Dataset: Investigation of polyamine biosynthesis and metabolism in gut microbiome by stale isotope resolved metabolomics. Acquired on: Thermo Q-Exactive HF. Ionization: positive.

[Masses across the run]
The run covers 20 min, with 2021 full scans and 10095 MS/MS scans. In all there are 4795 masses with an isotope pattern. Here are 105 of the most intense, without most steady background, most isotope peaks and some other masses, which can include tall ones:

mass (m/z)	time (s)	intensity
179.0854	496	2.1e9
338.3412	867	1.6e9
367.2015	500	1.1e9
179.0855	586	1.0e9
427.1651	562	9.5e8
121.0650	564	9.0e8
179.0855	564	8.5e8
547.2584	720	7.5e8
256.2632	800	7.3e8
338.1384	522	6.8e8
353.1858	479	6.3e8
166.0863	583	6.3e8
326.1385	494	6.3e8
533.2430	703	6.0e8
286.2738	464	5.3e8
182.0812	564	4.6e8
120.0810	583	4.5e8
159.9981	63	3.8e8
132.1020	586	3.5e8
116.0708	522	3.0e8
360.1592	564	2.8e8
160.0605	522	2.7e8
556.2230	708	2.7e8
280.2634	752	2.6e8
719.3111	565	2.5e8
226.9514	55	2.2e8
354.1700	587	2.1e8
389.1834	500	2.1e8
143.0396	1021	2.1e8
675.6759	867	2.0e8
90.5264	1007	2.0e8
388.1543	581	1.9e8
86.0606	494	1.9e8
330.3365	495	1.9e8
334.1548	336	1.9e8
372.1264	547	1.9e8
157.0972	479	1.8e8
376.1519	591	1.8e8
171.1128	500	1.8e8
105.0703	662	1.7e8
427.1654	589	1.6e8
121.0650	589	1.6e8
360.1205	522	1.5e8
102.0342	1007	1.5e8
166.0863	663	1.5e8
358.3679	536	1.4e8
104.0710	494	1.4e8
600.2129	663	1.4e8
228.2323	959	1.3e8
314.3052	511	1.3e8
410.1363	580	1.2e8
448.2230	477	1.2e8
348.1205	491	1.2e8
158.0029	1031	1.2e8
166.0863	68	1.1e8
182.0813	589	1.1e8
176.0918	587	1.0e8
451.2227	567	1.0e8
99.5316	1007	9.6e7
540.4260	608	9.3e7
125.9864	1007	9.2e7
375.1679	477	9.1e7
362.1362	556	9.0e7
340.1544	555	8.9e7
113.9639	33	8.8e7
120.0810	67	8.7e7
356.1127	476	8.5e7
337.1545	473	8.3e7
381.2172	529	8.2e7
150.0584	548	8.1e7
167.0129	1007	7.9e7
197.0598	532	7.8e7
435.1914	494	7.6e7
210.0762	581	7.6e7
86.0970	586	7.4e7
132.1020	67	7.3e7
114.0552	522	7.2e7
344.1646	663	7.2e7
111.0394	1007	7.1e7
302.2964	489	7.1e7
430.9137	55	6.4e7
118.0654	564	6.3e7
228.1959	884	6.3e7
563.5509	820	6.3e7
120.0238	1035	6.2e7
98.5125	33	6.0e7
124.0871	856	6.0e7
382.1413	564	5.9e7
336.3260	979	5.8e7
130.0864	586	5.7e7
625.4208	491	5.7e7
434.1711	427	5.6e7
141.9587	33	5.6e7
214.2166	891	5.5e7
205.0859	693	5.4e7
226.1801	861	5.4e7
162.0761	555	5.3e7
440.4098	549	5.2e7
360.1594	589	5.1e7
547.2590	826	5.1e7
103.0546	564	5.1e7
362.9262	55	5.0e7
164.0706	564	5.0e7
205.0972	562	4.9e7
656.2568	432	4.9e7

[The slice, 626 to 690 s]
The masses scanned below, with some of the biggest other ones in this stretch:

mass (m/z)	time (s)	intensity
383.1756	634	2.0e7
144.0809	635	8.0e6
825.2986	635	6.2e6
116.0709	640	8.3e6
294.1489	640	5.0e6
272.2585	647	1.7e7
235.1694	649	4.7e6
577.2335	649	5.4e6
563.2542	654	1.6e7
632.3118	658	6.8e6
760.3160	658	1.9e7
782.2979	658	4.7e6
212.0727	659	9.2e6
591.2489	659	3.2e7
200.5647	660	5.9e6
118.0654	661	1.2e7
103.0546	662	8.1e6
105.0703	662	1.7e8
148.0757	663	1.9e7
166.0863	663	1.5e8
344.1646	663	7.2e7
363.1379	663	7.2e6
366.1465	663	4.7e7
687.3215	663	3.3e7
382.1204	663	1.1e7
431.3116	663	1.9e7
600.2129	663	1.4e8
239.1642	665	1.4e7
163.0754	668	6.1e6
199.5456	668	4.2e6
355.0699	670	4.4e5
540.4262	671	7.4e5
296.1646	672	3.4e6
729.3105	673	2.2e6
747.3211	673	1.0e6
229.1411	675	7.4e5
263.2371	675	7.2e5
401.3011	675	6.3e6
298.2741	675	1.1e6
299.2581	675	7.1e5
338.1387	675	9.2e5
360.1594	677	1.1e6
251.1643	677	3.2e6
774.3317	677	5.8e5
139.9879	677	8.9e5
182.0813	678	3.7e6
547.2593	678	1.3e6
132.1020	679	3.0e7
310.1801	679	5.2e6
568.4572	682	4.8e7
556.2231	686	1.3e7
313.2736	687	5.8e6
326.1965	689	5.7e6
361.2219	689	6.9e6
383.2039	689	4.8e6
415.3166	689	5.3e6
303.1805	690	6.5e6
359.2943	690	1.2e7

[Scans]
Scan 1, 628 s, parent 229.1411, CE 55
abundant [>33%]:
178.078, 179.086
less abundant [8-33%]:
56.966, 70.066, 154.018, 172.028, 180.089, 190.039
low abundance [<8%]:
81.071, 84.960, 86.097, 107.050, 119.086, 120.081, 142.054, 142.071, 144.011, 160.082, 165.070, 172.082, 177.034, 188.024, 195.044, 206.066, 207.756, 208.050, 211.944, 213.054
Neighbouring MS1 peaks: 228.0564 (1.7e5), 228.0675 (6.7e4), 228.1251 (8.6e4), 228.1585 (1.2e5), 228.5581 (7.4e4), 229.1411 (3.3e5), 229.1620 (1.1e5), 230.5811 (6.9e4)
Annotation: By mass alone: 86.097 C5H12N+, 70.066 C4H8N+.

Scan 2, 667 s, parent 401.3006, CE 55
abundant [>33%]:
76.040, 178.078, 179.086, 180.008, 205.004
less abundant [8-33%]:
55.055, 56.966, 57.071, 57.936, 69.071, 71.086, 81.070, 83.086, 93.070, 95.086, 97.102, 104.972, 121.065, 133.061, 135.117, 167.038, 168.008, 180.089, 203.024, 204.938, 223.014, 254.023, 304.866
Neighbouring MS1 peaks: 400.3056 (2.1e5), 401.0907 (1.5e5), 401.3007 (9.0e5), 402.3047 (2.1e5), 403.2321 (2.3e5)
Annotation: Ion C21H41N2O5+, likely [M+H]+ of C21H40N2O5; structure open. Class: Carboxylic acids and derivatives. This scan alone may not settle the call.

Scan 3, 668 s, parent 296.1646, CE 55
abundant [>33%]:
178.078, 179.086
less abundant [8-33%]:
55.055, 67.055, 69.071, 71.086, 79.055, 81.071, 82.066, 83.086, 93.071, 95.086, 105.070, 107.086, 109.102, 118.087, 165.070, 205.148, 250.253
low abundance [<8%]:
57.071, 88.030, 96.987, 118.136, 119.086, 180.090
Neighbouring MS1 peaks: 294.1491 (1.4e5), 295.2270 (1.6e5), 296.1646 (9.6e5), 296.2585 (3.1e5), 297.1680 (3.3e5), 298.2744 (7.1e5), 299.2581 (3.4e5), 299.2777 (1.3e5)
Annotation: Ion C19H22NO2+, likely [M+H]+ of C19H21NO2; structure open.

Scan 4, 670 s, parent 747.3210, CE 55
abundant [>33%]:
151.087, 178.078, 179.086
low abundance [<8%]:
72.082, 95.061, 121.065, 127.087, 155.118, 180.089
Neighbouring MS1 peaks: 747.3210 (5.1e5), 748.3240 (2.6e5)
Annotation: Ion C34H46F2N8O7P+; neutral C34H45F2N8O7P, RDBE 16; structure open.

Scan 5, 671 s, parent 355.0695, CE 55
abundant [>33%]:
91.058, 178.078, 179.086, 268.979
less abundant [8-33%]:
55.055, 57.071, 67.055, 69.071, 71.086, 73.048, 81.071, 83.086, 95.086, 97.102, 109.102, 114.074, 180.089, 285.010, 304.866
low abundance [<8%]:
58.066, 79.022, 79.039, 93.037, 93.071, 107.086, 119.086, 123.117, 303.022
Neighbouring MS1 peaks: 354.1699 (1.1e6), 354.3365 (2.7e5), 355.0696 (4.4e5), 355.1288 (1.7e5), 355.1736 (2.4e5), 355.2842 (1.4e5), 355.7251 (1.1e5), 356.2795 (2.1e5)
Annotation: By mass alone: 109.102 C8H13+, 95.086 C7H11+, 83.086 C6H11+, 81.071 C6H9+, 69.071 C5H9+. The spectrum may be mixed.

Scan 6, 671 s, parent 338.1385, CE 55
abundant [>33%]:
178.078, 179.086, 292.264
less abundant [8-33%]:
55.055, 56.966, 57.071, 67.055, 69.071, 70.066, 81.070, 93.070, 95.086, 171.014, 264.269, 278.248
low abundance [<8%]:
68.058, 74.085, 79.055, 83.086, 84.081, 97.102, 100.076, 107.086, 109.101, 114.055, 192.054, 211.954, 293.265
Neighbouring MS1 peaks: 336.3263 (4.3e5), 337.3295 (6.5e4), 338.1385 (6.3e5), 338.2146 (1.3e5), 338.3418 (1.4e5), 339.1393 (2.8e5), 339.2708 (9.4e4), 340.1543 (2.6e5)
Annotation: The ion is C20H20NO4+. Class: Fluorenes.

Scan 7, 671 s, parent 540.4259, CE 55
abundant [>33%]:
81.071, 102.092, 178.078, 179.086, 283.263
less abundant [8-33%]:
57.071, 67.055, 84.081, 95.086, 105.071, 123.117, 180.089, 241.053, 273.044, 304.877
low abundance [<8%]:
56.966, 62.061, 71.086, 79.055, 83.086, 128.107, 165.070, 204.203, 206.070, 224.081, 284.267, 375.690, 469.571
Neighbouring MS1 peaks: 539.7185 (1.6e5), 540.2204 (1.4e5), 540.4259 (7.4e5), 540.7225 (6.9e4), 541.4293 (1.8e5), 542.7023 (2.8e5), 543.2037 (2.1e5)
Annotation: Ion C31H58NO6+, likely [M+H]+ of C31H57NO6; structure open.
Structure candidates for C31H57NO6 [M+H]+, most likely first: CCCCCCCCCCCCCCCC(=O)OCCN1C(C)(C)CC(OC(=O)CCC(=O)O)CC1(C)C (in silico) 0.18; something else 0.82

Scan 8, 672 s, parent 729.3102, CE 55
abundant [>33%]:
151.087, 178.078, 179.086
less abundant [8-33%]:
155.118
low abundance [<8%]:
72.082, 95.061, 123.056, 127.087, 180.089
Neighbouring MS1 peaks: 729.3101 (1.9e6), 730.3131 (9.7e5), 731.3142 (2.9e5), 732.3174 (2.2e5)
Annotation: By mass alone: 72.082 C4H10N+.

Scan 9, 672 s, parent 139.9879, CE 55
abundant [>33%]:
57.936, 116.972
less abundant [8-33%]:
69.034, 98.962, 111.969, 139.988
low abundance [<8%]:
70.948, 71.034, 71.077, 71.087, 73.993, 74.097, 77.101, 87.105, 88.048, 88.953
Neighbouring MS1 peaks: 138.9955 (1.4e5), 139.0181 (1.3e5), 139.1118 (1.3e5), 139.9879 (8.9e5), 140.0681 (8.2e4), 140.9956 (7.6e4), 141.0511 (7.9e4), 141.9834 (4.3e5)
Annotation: Likely inorganic or metal-containing ion.

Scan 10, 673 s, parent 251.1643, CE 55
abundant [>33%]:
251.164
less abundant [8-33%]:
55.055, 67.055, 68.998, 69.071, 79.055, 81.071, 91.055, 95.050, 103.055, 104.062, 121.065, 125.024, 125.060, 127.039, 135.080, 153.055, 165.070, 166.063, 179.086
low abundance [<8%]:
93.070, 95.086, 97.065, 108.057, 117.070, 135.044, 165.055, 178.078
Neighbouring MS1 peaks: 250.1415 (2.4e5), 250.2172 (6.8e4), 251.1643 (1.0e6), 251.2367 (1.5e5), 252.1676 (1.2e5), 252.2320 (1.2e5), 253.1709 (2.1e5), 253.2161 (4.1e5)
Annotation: Ion C15H23O3+, likely [M+H]+ of C15H22O3; structure open. Class: Pyrans.

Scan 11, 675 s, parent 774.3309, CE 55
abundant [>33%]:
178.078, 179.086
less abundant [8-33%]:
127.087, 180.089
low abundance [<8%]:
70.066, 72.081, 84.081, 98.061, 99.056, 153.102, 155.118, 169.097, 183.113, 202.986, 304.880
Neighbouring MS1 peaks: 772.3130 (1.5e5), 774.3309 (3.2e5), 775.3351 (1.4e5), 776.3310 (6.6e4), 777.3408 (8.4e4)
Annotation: By mass alone: 127.087 C6H11N2O+, 98.061 C5H8NO+.

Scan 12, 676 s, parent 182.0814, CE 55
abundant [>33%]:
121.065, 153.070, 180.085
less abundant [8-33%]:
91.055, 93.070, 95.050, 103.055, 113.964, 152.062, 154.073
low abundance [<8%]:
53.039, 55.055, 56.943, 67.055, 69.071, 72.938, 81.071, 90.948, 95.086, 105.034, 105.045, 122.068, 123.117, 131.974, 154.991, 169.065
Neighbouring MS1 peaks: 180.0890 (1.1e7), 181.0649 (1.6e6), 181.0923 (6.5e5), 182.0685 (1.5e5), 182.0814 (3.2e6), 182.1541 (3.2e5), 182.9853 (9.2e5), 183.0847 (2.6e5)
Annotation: The ion is C9H12NO3+.

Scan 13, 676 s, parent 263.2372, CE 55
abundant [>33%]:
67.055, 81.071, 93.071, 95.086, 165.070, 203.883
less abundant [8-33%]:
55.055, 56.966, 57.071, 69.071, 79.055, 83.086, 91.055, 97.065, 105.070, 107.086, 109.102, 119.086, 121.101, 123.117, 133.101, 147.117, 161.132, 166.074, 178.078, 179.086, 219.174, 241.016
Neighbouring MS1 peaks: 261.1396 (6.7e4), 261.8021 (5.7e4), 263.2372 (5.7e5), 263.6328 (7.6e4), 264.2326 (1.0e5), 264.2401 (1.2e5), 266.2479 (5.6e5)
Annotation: The ion is C18H31O+.

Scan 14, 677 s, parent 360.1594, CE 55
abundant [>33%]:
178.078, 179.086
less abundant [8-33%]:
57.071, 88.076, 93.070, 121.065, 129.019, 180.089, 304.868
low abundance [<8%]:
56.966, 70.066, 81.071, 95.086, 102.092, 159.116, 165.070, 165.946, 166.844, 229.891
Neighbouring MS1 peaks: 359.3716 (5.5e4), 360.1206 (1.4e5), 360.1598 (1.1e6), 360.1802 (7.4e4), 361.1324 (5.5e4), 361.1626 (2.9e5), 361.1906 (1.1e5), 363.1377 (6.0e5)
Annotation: Ion C23H22NO3+, likely [M+H]+ of C23H21NO3; structure open. Class: Fluorenes.
Structure candidates for C23H21NO3 [M+H]+, most likely first: 9H-fluoren-9-ylmethyl N-[2-(4-hydroxyphenyl)ethyl]carbamate, O=C(NCCc1ccc(O)cc1)OCC1c2ccccc2-c2ccccc21 (in silico) 0.09; O=C(NC(CO)c1ccccc1)OCC1c2ccccc2-c2ccccc21 0.05; CC(NC(=O)OCC1c2ccccc2-c2ccccc21)c1ccc(O)cc1 0.04; something else 0.82

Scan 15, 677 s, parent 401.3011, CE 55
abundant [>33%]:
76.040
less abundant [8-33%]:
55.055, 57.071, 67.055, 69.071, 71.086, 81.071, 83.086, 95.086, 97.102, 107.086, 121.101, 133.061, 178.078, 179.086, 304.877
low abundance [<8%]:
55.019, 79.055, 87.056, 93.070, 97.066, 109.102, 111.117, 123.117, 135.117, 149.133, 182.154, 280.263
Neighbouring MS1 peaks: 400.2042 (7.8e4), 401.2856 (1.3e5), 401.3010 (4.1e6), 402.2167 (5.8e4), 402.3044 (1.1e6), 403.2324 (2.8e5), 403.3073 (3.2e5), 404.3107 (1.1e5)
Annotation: Ion C21H41N2O5+, likely [M+H]+ of C21H40N2O5; structure open. Class: Carboxylic acids and derivatives.

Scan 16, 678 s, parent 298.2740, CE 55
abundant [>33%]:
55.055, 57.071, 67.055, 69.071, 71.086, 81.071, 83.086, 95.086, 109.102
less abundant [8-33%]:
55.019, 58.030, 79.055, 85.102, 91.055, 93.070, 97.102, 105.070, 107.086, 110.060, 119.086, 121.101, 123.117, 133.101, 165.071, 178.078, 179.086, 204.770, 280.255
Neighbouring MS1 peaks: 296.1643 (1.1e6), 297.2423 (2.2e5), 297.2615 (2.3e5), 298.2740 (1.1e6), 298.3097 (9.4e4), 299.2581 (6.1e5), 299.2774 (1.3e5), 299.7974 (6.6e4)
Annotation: The ion is C18H36NO2+.

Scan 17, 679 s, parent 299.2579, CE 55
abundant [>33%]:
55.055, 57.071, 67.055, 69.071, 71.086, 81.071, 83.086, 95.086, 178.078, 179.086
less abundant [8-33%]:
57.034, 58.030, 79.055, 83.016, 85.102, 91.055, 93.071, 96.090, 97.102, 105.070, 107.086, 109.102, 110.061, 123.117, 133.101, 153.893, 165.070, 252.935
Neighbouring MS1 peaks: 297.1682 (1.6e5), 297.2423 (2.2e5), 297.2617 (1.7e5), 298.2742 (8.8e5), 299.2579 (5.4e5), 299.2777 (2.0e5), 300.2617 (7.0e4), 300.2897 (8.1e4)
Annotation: The ion is C18H35O3+.

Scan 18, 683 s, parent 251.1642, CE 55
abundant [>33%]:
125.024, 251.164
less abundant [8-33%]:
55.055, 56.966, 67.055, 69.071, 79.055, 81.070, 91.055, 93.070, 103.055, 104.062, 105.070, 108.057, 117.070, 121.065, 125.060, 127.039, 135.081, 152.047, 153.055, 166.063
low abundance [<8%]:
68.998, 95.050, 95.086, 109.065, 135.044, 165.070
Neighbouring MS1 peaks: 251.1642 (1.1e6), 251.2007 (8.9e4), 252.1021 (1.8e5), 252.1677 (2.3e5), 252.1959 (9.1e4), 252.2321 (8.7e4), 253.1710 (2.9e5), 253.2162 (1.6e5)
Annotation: Ion C15H23O3+, likely [M+H]+ of C15H22O3; structure open. Class: Pyrans.

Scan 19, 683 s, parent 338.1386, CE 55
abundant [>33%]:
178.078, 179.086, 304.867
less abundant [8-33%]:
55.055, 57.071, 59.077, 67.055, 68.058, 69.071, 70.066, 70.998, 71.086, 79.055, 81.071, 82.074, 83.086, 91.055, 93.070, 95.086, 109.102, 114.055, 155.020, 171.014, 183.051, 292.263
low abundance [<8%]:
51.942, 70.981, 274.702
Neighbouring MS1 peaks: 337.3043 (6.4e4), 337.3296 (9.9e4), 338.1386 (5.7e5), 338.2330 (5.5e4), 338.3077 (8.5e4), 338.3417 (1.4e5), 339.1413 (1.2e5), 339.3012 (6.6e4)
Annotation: The ion is C20H20NO4+. Class: Fluorenes.

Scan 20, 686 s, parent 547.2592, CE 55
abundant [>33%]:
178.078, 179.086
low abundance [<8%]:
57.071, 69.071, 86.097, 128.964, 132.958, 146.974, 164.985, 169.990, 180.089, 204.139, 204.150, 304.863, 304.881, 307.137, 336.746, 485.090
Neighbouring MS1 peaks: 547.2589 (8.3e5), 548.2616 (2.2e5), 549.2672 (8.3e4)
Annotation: Ion C35H35N2O4+, likely [M+H]+ of C35H34N2O4; structure open.
Structure candidates for C35H34N2O4 [M+H]+, most likely first: O=C(NCCCCCNC(=O)OCC1c2ccccc2-c2ccccc21)OCC1c2ccccc2-c2ccccc21 (in silico) 0.22; something else 0.78

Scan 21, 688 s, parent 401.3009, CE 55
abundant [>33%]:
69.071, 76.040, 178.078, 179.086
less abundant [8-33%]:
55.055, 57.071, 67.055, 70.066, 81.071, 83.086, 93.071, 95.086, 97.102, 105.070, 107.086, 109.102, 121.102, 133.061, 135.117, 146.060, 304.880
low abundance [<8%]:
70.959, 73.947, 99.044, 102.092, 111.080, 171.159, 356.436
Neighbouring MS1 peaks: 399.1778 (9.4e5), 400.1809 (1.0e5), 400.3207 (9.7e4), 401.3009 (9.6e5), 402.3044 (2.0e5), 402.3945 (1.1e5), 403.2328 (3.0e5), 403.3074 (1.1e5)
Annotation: Ion C21H41N2O5+, likely [M+H]+ of C21H40N2O5; structure open. Class: Carboxylic acids and derivatives.

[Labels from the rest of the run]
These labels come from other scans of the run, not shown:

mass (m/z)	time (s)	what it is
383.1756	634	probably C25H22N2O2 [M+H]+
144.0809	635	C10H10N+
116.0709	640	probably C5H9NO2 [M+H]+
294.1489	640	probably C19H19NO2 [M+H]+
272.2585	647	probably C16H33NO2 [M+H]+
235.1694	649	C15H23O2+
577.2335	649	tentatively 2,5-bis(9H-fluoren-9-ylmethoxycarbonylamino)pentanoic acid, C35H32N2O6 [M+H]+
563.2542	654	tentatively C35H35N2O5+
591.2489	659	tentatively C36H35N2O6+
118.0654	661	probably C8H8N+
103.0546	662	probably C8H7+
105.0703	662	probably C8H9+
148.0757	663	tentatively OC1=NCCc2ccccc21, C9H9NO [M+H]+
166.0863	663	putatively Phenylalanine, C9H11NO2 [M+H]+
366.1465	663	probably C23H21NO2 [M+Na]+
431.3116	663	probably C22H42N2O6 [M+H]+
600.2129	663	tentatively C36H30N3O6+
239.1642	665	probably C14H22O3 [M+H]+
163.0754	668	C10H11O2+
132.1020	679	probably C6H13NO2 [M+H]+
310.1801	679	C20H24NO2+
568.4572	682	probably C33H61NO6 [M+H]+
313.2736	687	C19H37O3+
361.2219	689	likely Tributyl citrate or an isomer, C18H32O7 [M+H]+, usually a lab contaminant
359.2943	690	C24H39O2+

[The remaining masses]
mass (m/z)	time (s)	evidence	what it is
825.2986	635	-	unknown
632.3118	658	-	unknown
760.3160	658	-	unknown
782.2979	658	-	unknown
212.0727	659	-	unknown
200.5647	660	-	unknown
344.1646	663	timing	probably [M+H]+ of the molecule that gives 366.1465 (C23H21NO2)
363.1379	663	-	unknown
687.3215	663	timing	probably [2M+H]+ of the molecule that gives 366.1465 (C23H21NO2)
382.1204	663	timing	probably [M+K]+ of the molecule that gives 366.1465 (C23H21NO2)
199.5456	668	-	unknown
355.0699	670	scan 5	unknown
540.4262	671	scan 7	probably C31H57NO6 [M+H]+
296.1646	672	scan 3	probably C19H21NO2 [M+H]+
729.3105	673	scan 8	unknown
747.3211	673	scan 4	C34H46F2N8O7P+
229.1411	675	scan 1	unknown
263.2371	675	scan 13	C18H31O+
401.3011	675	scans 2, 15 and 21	probably C21H40N2O5 [M+H]+
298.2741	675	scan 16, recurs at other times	C18H36NO2+ (perhaps background, or a peak's tail)
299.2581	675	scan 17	C18H35O3+
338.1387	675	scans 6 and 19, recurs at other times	C20H20NO4+ (perhaps background, or a peak's tail)
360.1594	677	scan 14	probably C23H21NO3 [M+H]+
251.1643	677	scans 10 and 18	probably C15H22O3 [M+H]+
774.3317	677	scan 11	unknown
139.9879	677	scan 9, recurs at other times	probably an inorganic or metal-containing ion (perhaps background, or a peak's tail)
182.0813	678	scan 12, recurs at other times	probably C9H12NO3+ (perhaps background, or a peak's tail)
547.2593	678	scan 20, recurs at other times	probably C35H34N2O4 [M+H]+ (perhaps background, or a peak's tail)
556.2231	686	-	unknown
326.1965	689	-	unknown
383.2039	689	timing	probably [M+Na]+ of the molecule that gives 361.2219 (likely Tributyl citrate or an isomer), usually a lab contaminant
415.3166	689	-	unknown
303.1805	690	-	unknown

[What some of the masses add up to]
- At 663 s, 4 masses probably come from one molecule, C23H21NO2: 366.1465 [M+Na]+, 344.1646 [M+H]+, 382.1204 [M+K]+ and 687.3215 [2M+H]+.
- At 689 s, 2 masses probably come from one molecule, likely Tributyl citrate or an isomer (C18H32O7), usually a lab contaminant: 361.2219 [M+H]+ and 383.2039 [M+Na]+.